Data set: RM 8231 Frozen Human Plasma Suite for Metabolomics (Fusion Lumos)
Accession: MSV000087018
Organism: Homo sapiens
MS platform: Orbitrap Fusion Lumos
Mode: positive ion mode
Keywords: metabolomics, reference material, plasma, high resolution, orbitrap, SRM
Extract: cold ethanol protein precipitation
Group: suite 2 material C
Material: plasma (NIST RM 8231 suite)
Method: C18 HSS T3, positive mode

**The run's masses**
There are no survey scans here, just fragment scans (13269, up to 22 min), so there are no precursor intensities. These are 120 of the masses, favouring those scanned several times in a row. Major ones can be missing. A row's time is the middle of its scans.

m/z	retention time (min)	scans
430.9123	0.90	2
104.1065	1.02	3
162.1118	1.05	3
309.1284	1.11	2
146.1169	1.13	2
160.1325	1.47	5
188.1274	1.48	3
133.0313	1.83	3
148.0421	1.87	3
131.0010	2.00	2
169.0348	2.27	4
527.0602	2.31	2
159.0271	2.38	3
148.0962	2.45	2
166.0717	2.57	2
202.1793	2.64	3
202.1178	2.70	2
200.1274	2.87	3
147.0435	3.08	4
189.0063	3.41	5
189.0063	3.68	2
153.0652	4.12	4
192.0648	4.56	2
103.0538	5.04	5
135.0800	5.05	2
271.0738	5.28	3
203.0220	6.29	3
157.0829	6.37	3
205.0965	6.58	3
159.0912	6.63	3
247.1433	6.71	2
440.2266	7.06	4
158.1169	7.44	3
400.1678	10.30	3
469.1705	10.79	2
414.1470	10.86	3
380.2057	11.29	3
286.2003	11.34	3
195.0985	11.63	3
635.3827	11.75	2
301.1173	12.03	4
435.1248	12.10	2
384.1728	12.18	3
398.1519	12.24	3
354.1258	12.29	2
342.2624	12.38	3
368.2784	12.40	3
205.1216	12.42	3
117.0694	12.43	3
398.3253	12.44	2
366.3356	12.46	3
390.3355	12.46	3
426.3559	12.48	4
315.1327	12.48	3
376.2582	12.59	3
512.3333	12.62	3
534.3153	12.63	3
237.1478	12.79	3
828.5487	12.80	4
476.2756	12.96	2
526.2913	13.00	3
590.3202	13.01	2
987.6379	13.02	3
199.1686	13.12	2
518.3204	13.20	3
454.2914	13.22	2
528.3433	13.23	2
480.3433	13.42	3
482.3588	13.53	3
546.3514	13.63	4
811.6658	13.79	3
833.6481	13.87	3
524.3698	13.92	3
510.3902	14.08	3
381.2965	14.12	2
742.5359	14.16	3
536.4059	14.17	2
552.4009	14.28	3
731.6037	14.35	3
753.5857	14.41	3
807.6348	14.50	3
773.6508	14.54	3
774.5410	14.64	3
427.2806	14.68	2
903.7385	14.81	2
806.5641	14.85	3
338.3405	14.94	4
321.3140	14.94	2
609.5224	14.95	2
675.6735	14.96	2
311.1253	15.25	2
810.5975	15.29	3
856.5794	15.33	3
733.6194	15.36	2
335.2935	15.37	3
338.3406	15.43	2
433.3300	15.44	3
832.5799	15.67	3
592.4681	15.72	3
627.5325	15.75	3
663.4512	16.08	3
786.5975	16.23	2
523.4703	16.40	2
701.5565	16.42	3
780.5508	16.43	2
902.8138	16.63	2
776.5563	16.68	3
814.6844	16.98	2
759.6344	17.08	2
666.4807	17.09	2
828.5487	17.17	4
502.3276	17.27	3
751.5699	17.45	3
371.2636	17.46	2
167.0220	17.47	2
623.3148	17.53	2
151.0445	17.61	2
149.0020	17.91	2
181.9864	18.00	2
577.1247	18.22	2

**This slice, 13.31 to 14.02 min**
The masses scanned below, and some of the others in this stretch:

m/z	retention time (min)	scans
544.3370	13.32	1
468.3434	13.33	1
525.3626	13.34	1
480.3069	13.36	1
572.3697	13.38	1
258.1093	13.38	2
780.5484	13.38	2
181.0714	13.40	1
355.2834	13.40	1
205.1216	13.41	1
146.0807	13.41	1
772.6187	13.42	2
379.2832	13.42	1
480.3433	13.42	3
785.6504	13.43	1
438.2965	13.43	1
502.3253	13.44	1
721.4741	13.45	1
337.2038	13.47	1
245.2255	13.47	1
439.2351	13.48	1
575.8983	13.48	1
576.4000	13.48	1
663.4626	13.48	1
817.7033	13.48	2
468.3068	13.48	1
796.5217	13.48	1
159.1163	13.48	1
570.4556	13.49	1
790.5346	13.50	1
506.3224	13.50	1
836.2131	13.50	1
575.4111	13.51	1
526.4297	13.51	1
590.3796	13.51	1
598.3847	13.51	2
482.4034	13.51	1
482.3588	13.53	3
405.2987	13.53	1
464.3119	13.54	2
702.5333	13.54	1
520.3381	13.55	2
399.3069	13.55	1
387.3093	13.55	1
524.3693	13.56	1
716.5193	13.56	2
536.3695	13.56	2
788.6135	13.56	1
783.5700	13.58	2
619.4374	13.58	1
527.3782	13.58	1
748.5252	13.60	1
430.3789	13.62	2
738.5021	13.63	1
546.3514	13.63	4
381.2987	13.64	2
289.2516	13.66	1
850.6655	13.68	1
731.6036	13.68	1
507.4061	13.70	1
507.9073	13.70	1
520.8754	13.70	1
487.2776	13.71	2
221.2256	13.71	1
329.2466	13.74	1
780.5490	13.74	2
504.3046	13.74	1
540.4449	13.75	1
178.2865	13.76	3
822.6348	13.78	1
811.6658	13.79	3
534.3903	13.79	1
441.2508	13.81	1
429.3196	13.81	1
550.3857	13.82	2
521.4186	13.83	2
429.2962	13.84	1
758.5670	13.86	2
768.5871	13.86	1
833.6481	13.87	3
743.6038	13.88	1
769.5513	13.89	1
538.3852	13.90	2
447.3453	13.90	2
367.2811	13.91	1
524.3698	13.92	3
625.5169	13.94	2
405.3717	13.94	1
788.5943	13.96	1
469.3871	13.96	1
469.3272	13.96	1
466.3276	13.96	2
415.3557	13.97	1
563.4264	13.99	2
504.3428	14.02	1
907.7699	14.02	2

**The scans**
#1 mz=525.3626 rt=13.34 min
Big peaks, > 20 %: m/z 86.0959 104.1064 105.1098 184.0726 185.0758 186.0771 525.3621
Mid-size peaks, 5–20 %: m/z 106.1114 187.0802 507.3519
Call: C25H54N2O7P+ fits the precursor's mass; [M+H]+ of C25H53N2O7P. Structure not assigned.
Peaks:
  86.0959 C5H12N+
  104.1064 C5H14NO+
  184.0726 C5H15NO4P+
  186.0771 C11H10N2O+•
  507.3519 C25H52N2O6P+ loss of H2O
  525.3621 C25H54N2O7P+ precursor

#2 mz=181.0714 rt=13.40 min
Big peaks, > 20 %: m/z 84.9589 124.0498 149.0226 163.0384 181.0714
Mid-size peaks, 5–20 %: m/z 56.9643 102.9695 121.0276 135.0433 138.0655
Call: Tentative composition C7H9N4O2+. A better scan would help confirm this.

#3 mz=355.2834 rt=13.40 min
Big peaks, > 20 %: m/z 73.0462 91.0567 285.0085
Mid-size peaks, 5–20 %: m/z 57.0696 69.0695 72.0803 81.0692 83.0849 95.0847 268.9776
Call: Likely siloxane background ion. Confidence 0.95.

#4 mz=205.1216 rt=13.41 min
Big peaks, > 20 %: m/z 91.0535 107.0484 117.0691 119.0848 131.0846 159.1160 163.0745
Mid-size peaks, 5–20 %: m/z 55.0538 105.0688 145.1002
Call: The ion is C13H17O2+. Confidence 1.00. Likely class: Phenylpropanoic acids.
Peaks:
  55.0538 C4H7+
  91.0535 C7H7+
  105.0688 C8H9+
  107.0484 C7H7O+ loss of C6H10O
  117.0691 C9H9+ loss of C4H8O2
  119.0848 C9H11+ loss of C4H6O2
  131.0846 C10H11+ loss of C3H6O2
  145.1002 C11H13+ loss of C2H4O2
  159.1160 C12H15+ loss of CH2O2
  163.0745 C10H11O2+ loss of C3H6

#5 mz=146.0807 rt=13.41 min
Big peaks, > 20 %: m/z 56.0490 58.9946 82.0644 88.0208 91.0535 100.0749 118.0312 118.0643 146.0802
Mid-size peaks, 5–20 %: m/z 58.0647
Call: Tentative composition C6H12NO3+. Some main peaks are unassigned, so the spectrum may be mixed.

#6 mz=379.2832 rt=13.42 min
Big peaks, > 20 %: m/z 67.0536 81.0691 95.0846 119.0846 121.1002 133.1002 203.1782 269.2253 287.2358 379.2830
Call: C23H39O4+; most likely C23H38O4 as [M+H]+. No structure assigned. Confidence 0.99.
Peaks:
  67.0536 C5H7+
  81.0691 C6H9+
  95.0846 C7H11+
  119.0846 C9H11+
  121.1002 C9H13+
  133.1002 C10H13+
  203.1782 C15H23+
  269.2253 C20H29+
  287.2358 C20H31O+ loss of C3H8O3
  379.2830 C23H39O4+ precursor

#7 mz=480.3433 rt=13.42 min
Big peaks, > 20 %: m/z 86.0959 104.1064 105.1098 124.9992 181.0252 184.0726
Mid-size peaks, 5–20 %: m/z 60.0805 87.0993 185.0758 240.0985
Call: The ion is C24H51NO6P+. Confidence 1.00. Likely class: Glycerophospholipids.
Peaks:
  60.0805 C3H10N+
  86.0959 C5H12N+
  104.1064 C5H14NO+
  124.9992 C2H6O4P+
  181.0252 C5H10O5P+
  184.0726 C5H15NO4P+
  240.0985 C8H19NO5P+

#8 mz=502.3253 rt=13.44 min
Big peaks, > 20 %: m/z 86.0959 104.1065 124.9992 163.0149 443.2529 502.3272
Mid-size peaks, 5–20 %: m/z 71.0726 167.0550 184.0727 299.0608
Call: Small ions: 167.0550 C6H7N4O2+, 104.1065 C5H14NO+, 86.0959 C5H12N+. No confident formula. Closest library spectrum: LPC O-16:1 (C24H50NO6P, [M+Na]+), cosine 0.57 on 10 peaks; too weak to name it.

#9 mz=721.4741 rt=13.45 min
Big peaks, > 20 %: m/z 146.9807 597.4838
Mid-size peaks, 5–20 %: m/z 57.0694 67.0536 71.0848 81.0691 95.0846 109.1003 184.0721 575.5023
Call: The ion is C39H71NaO8P+. This ion alone may not settle the call. Confidence 0.95.
Peaks:
  57.0694 C4H9+
  67.0536 C5H7+
  71.0848 C5H11+
  81.0691 C6H9+
  95.0846 C7H11+
  109.1003 C8H13+
  146.9807 C2H5NaO4P+

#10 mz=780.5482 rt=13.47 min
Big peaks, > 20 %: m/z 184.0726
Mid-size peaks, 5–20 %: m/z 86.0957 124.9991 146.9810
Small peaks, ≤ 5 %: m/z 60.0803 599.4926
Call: The ion is C44H79NO8P+. Confidence 1.00. Likely class: Glycerophospholipids.
Peaks:
  86.0957 C5H12N+
  124.9991 C2H6O4P+
  184.0726 C5H15NO4P+

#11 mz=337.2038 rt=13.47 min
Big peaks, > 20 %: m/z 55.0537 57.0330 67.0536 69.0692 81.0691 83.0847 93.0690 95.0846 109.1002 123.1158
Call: Small ions: 123.1158 C9H15+, 109.1002 C8H13+, 95.0846 C7H11+, 93.0690 C7H9+, 83.0847 C6H11+, 81.0691 C6H9+, 69.0692 C5H9+, 67.0536 C5H7+, 57.0330 C3H5O+, 55.0537 C4H7+. No confident formula. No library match.

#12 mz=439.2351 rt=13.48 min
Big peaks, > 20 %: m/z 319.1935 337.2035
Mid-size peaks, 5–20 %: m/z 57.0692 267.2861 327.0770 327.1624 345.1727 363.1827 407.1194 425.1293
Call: Small ions: 57.0692 C4H9+. Ranked ion formulas (unconfirmed): C20H41O6P2+, score 0.13. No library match.

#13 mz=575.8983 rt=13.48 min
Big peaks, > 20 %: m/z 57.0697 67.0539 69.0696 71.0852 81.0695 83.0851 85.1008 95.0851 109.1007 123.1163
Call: Small ions: 123.1163 C9H15+, 109.1007 C8H13+, 95.0851 C7H11+, 85.1008 C6H13+, 83.0851 C6H11+, 81.0695 C6H9+, 71.0852 C5H11+, 69.0696 C5H9+, 67.0539 C5H7+, 57.0697 C4H9+. No confident formula. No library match.

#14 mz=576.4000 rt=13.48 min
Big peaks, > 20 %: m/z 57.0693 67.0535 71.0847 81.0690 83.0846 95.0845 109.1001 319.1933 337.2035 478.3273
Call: Small ions: 109.1001 C8H13+, 95.0845 C7H11+, 83.0846 C6H11+, 81.0690 C6H9+, 71.0847 C5H11+, 67.0535 C5H7+, 57.0693 C4H9+. No confident formula. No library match.

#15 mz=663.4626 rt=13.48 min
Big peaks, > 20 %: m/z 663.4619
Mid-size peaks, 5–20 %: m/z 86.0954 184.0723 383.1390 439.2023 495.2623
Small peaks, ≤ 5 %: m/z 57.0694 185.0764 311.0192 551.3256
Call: Small ions: 86.0954 C5H12N+, 57.0694 C4H9+. No confident formula. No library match.

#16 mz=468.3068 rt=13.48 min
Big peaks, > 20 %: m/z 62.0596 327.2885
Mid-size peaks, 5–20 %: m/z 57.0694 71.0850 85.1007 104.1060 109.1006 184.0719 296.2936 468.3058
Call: The ion is C22H47NO7P+.

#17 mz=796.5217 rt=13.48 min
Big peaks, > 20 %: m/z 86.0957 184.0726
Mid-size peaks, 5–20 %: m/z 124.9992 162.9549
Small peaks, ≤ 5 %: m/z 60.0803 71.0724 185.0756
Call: Likely the lipid PC 34:2 (C42H80NO8P, [M+K]+). This ion alone may not settle the call. Confidence 0.71.
Peaks:
  86.0957 C5H12N+
  162.9549 C2H5KO4P+

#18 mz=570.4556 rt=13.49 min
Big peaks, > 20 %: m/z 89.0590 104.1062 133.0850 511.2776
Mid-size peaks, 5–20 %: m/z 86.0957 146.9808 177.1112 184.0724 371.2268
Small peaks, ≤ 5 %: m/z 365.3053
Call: The ion is C29H64NO9+. Confidence 0.95. Likely class: Organooxygen compounds. A better scan would help confirm this.
Peaks:
  89.0590 C4H9O2+
  133.0850 C6H13O3+
  177.1112 C8H17O4+

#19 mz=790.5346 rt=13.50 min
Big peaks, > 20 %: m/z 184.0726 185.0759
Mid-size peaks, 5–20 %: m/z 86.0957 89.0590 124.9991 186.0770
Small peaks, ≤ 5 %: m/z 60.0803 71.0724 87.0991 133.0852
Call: The ion is C45H77NO8P+. Confidence 1.00. Likely class: Glycerophospholipids.
Peaks:
  86.0957 C5H12N+
  124.9991 C2H6O4P+
  184.0726 C5H15NO4P+

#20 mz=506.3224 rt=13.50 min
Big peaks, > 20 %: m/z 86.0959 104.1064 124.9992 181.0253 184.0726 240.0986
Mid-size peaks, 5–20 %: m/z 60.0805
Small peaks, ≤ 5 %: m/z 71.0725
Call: Level 3: LPC 17:2 | C25H48NO7P | [M+H]+.
Peaks:
  60.0805 C3H10N+
  86.0959 C5H12N+
  104.1064 C5H14NO+
  124.9992 C2H6O4P+
  181.0253 C5H10O5P+
  184.0726 C5H15NO4P+
  240.0986 C8H19NO5P+

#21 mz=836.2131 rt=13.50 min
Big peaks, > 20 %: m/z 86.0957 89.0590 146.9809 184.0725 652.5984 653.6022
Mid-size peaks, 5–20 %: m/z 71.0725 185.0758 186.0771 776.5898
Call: Small ions: 89.0590 C4H9O2+, 86.0957 C5H12N+. No confident formula. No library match.

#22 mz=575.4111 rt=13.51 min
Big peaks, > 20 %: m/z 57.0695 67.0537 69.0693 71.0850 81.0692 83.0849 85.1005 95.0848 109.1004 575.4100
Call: C29H60NaO9+; most likely C29H60O9 as [M+Na]+. No structure assigned. Confidence 0.87. Likely class: Organooxygen compounds. This ion alone may not settle the call.
Peaks:
  57.0695 C4H9+
  67.0537 C5H7+
  69.0693 C5H9+
  71.0850 C5H11+
  81.0692 C6H9+
  83.0849 C6H11+
  85.1005 C6H13+
  95.0848 C7H11+
  109.1004 C8H13+
  575.4100 C29H60NaO9+ precursor

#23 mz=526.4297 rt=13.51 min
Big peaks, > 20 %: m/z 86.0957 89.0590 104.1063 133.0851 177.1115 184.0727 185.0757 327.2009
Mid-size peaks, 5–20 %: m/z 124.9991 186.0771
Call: Small ions: 133.0851 C6H13O3+, 104.1063 C5H14NO+, 89.0590 C4H9O2+, 86.0957 C5H12N+. No confident formula. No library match.

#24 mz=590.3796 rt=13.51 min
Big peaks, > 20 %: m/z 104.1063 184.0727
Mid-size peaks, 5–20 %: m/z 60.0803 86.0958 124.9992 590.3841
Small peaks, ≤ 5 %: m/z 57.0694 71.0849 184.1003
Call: The ion is C30H57NO8P+. Confidence 1.00. Likely class: Glycerophospholipids.
Peaks:
  57.0694 C4H9+
  60.0803 C3H10N+
  71.0849 C5H11+
  86.0958 C5H12N+
  104.1063 C5H14NO+
  124.9992 C2H6O4P+
  184.0727 C5H15NO4P+
  590.3841 C30H57NO8P+ precursor

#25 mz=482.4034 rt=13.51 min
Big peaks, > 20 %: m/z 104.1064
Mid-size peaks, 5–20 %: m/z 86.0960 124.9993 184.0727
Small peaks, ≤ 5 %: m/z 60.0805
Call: Tentative composition C25H56NO7+. Confidence 0.75.

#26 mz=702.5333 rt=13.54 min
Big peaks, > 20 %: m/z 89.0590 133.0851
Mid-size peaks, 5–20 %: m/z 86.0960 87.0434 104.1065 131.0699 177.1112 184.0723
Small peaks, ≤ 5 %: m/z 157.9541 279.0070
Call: C35H76NO12+; most likely C35H72O12 as [M+NH4]+. No structure assigned. Confidence 0.83. Likely class: Organooxygen compounds.
Candidates for C35H72O12 [M+NH4]+, with the chance of each:
  CCCCCCCCCCCCCOCCOCCOCCOCCOCCOCCOCCOCCOCCOCCOCCO (0.46)
  CC(C)CCCCCCCCCCOCCOCCOCCOCCOCCOCCOCCOCCOCCOCCOCCO (0.04)
  something else (0.50)
Peaks:
  87.0434 C4H7O2+
  89.0590 C4H9O2+
  131.0699 C6H11O3+
  133.0851 C6H13O3+
  177.1112 C8H17O4+

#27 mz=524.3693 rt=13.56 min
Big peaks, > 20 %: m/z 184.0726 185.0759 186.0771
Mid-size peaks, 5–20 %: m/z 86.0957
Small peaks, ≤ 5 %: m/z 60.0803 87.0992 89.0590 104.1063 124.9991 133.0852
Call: [M+H]+ of LPC 18:0, C26H54NO7P (rule-based lipid annotation).
Peaks:
  86.0957 C5H12N+
  124.9991 C2H6O4P+
  184.0726 C5H15NO4P+

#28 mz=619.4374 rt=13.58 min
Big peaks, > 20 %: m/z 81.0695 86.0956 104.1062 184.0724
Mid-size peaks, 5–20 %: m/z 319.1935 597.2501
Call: Small ions: 104.1062 C5H14NO+, 86.0956 C5H12N+, 81.0695 C6H9+. No confident formula. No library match.

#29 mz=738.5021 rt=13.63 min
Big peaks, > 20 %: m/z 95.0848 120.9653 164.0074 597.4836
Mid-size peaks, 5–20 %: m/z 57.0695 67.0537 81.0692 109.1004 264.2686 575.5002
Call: The ion is C39H74NNaO8P+. Confidence 0.97. Likely class: Glycerophospholipids.
Peaks:
  57.0695 C4H9+
  67.0537 C5H7+
  81.0692 C6H9+
  95.0848 C7H11+
  109.1004 C8H13+
  164.0074 C2H8NNaO4P+
  575.5002 C37H67O4+

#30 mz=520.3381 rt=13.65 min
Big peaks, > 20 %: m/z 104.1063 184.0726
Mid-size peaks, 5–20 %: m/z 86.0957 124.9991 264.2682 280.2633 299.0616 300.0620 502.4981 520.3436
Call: Fragments are those of a lysophosphatidylcholine. Mass fits LPC 18:2, C26H50NO7P, as [M+H]+. The chain is known only by its carbons and double bonds.
Peaks:
  86.0957 C5H12N+
  104.1063 C5H14NO+
  124.9991 C2H6O4P+
  184.0726 C5H15NO4P+

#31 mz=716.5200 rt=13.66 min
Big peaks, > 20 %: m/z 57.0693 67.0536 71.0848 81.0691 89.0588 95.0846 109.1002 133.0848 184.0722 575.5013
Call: The ion is C39H75NO8P+. Confidence 0.98. Likely class: Glycerophospholipids. A better scan would help confirm this.
Peaks:
  57.0693 C4H9+
  67.0536 C5H7+
  71.0848 C5H11+
  81.0691 C6H9+
  95.0846 C7H11+
  109.1002 C8H13+
  184.0722 C5H15NO4P+

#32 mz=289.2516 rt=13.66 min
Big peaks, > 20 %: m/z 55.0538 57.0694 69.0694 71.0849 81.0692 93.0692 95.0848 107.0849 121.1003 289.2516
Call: The ion is C20H33O+. Confidence 1.00.
Peaks:
  55.0538 C4H7+
  57.0694 C4H9+
  69.0694 C5H9+
  71.0849 C5H11+
  81.0692 C6H9+
  93.0692 C7H9+
  95.0848 C7H11+
  107.0849 C8H11+
  121.1003 C9H13+
  289.2516 C20H33O+ precursor

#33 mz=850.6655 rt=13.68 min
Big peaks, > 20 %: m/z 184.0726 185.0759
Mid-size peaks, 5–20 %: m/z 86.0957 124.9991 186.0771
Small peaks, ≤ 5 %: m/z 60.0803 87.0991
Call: Lipid: PC O-42:5 (C50H92NO7P, [M+H]+). Only the total of carbons and double bonds is known.
Peaks:
  86.0957 C5H12N+
  124.9991 C2H6O4P+
  184.0726 C5H15NO4P+

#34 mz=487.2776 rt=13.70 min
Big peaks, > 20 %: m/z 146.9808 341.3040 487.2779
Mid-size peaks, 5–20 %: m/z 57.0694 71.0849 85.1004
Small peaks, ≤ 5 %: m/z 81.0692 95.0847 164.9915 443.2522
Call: The ion is C23H45NaO7P+. Confidence 0.90. Likely class: Glycerophospholipids. Possibly formed in the source.
Peaks:
  57.0694 C4H9+
  71.0849 C5H11+
  81.0692 C6H9+
  85.1004 C6H13+
  95.0847 C7H11+
  146.9808 C2H5NaO4P+
  487.2779 C23H45NaO7P+ precursor

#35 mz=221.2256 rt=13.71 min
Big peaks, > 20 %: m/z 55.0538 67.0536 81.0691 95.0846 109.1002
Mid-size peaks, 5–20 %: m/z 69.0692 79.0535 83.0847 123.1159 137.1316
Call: The ion is C16H29+. Confidence 1.00.
Peaks:
  55.0538 C4H7+
  67.0536 C5H7+
  69.0692 C5H9+
  79.0535 C6H7+
  81.0691 C6H9+
  83.0847 C6H11+
  95.0846 C7H11+
  109.1002 C8H13+
  123.1159 C9H15+ loss of C7H14
  137.1316 C10H17+ loss of C6H12

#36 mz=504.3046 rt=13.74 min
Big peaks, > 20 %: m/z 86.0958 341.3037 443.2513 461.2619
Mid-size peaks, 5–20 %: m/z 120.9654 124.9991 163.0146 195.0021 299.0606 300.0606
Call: Level 3: C23H48NO7P | [M+Na]+ | LPE 18:0 or isomer.
Peaks:
  195.0021 C3H9NaO6P+
  443.2513 C21H41NaO6P+ loss of C2H7NO
  461.2619 C21H43NaO7P+ loss of C2H5N

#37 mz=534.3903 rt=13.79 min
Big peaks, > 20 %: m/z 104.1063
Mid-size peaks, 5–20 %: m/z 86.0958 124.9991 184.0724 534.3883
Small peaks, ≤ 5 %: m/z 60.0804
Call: The ion is C28H57NO6P+. Confidence 0.99. Likely class: Glycerophospholipids.
Peaks:
  60.0804 C3H10N+
  86.0958 C5H12N+
  104.1063 C5H14NO+
  124.9991 C2H6O4P+
  184.0724 C5H15NO4P+
  534.3883 C28H57NO6P+ precursor

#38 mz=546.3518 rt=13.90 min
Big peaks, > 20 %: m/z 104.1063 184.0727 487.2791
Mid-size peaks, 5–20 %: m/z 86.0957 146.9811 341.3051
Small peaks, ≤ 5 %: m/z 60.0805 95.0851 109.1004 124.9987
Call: This mass peaks at the same time as that of scan 27, and the two masses fit one molecule, C26H54NO7P, as [M+H]+ there and [M+Na]+ here. Tentatively the lipid LPC 18:0 (C26H54NO7P, [M+Na]+). Confidence 0.50.
Peaks:
  86.0957 C5H12N+
  95.0851 C7H11+
  104.1063 C5H14NO+
  146.9811 C2H5NaO4P+

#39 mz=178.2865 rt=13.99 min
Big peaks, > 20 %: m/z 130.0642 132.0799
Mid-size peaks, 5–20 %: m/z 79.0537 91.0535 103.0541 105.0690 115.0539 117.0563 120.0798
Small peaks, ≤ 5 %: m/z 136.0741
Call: No confident formula. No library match.

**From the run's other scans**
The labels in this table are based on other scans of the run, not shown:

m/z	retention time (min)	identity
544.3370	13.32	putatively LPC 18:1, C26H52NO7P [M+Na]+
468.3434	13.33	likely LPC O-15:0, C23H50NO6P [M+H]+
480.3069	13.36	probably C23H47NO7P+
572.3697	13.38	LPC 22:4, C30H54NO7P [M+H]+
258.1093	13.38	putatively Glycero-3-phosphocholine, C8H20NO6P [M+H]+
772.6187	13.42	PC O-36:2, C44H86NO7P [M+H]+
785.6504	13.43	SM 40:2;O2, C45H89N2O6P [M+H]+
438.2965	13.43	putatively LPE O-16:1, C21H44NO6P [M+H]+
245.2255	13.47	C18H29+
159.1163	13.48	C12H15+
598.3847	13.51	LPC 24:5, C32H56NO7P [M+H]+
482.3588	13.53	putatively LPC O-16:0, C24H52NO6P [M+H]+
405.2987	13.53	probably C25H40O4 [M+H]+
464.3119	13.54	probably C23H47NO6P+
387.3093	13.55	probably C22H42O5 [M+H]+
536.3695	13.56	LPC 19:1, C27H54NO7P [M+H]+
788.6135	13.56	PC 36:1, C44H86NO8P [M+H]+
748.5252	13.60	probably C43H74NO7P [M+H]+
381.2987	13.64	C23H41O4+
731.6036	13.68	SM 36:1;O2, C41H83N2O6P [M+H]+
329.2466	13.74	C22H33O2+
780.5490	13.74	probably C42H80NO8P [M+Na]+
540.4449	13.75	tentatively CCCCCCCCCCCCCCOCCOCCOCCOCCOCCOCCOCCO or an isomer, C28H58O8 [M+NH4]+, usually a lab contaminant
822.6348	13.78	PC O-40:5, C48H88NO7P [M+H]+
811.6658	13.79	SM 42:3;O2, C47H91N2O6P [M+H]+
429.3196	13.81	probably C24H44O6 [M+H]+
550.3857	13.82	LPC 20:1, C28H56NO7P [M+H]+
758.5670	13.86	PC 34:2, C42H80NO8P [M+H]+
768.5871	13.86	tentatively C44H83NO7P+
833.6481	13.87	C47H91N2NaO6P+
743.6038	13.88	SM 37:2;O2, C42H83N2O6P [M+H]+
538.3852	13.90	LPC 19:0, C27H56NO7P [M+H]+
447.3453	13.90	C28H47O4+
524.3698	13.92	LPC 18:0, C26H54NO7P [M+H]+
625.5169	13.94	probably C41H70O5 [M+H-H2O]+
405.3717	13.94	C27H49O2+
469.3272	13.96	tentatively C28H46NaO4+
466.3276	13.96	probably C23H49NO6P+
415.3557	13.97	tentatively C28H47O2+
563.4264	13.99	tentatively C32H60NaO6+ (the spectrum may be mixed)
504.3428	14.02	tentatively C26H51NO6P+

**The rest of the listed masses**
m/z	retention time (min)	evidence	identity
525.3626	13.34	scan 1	probably C25H53N2O7P [M+H]+
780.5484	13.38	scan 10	C44H79NO8P+
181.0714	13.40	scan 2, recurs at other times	tentatively C7H9N4O2+ (perhaps background, or a peak's tail)
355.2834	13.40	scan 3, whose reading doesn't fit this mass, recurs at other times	unlabelled (perhaps background, or a peak's tail)
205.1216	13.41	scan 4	C13H17O2+
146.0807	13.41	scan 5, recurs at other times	tentatively C6H12NO3+ (the spectrum may be mixed) (perhaps background, or a peak's tail)
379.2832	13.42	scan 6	probably C23H38O4 [M+H]+
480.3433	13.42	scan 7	C24H51NO6P+
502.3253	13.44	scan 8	unlabelled
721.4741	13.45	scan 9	probably C39H71NaO8P+
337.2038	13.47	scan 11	unlabelled
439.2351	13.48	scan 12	unlabelled
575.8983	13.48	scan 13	unlabelled
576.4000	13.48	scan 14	unlabelled
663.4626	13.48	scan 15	unlabelled
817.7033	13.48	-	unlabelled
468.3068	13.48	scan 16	probably C22H47NO7P+
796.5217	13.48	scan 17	likely PC 34:2, C42H80NO8P [M+K]+
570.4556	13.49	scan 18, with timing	probably [M+NH4]+ of the molecule that gives 575.4111 (C29H60O9)
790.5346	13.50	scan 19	C45H77NO8P+
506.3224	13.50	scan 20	LPC 17:2, C25H48NO7P [M+H]+
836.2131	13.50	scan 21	unlabelled
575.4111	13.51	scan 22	probably C29H60O9 [M+Na]+
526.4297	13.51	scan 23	unlabelled
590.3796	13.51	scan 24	C30H57NO8P+
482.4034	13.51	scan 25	tentatively C25H56NO7+
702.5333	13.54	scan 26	probably C35H72O12 [M+NH4]+
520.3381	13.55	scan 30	LPC 18:2, C26H50NO7P [M+H]+
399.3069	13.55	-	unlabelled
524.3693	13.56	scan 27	LPC 18:0, C26H54NO7P [M+H]+
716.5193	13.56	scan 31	probably C39H75NO8P+
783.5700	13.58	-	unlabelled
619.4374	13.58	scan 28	unlabelled
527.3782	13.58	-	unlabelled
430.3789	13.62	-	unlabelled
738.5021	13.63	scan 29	C39H74NNaO8P+
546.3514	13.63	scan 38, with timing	probably [M+Na]+ of the molecule that gives 524.3693 (LPC 18:0)
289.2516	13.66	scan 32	C20H33O+
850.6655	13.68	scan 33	PC O-42:5, C50H92NO7P [M+H]+
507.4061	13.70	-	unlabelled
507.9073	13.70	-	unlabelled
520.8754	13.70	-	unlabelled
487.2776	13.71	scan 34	C23H45NaO7P+
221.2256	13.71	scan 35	C16H29+
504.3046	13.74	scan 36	tentatively LPE 18:0 or an isomer, C23H48NO7P [M+Na]+
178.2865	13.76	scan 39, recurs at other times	unlabelled (perhaps background, or a peak's tail)
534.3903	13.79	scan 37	C28H57NO6P+
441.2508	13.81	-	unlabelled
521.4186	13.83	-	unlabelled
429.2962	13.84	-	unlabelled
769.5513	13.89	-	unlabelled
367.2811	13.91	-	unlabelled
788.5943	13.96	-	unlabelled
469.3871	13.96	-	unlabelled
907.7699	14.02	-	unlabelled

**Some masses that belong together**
- At 13.51 min, 2 masses probably come from one molecule, C29H60O9: 575.4111 [M+Na]+ and 570.4556 [M+NH4]+.
- At 13.56 min, 2 masses probably come from one molecule, LPC 18:0 (C26H54NO7P): 524.3693 [M+H]+ and 546.3514 [M+Na]+.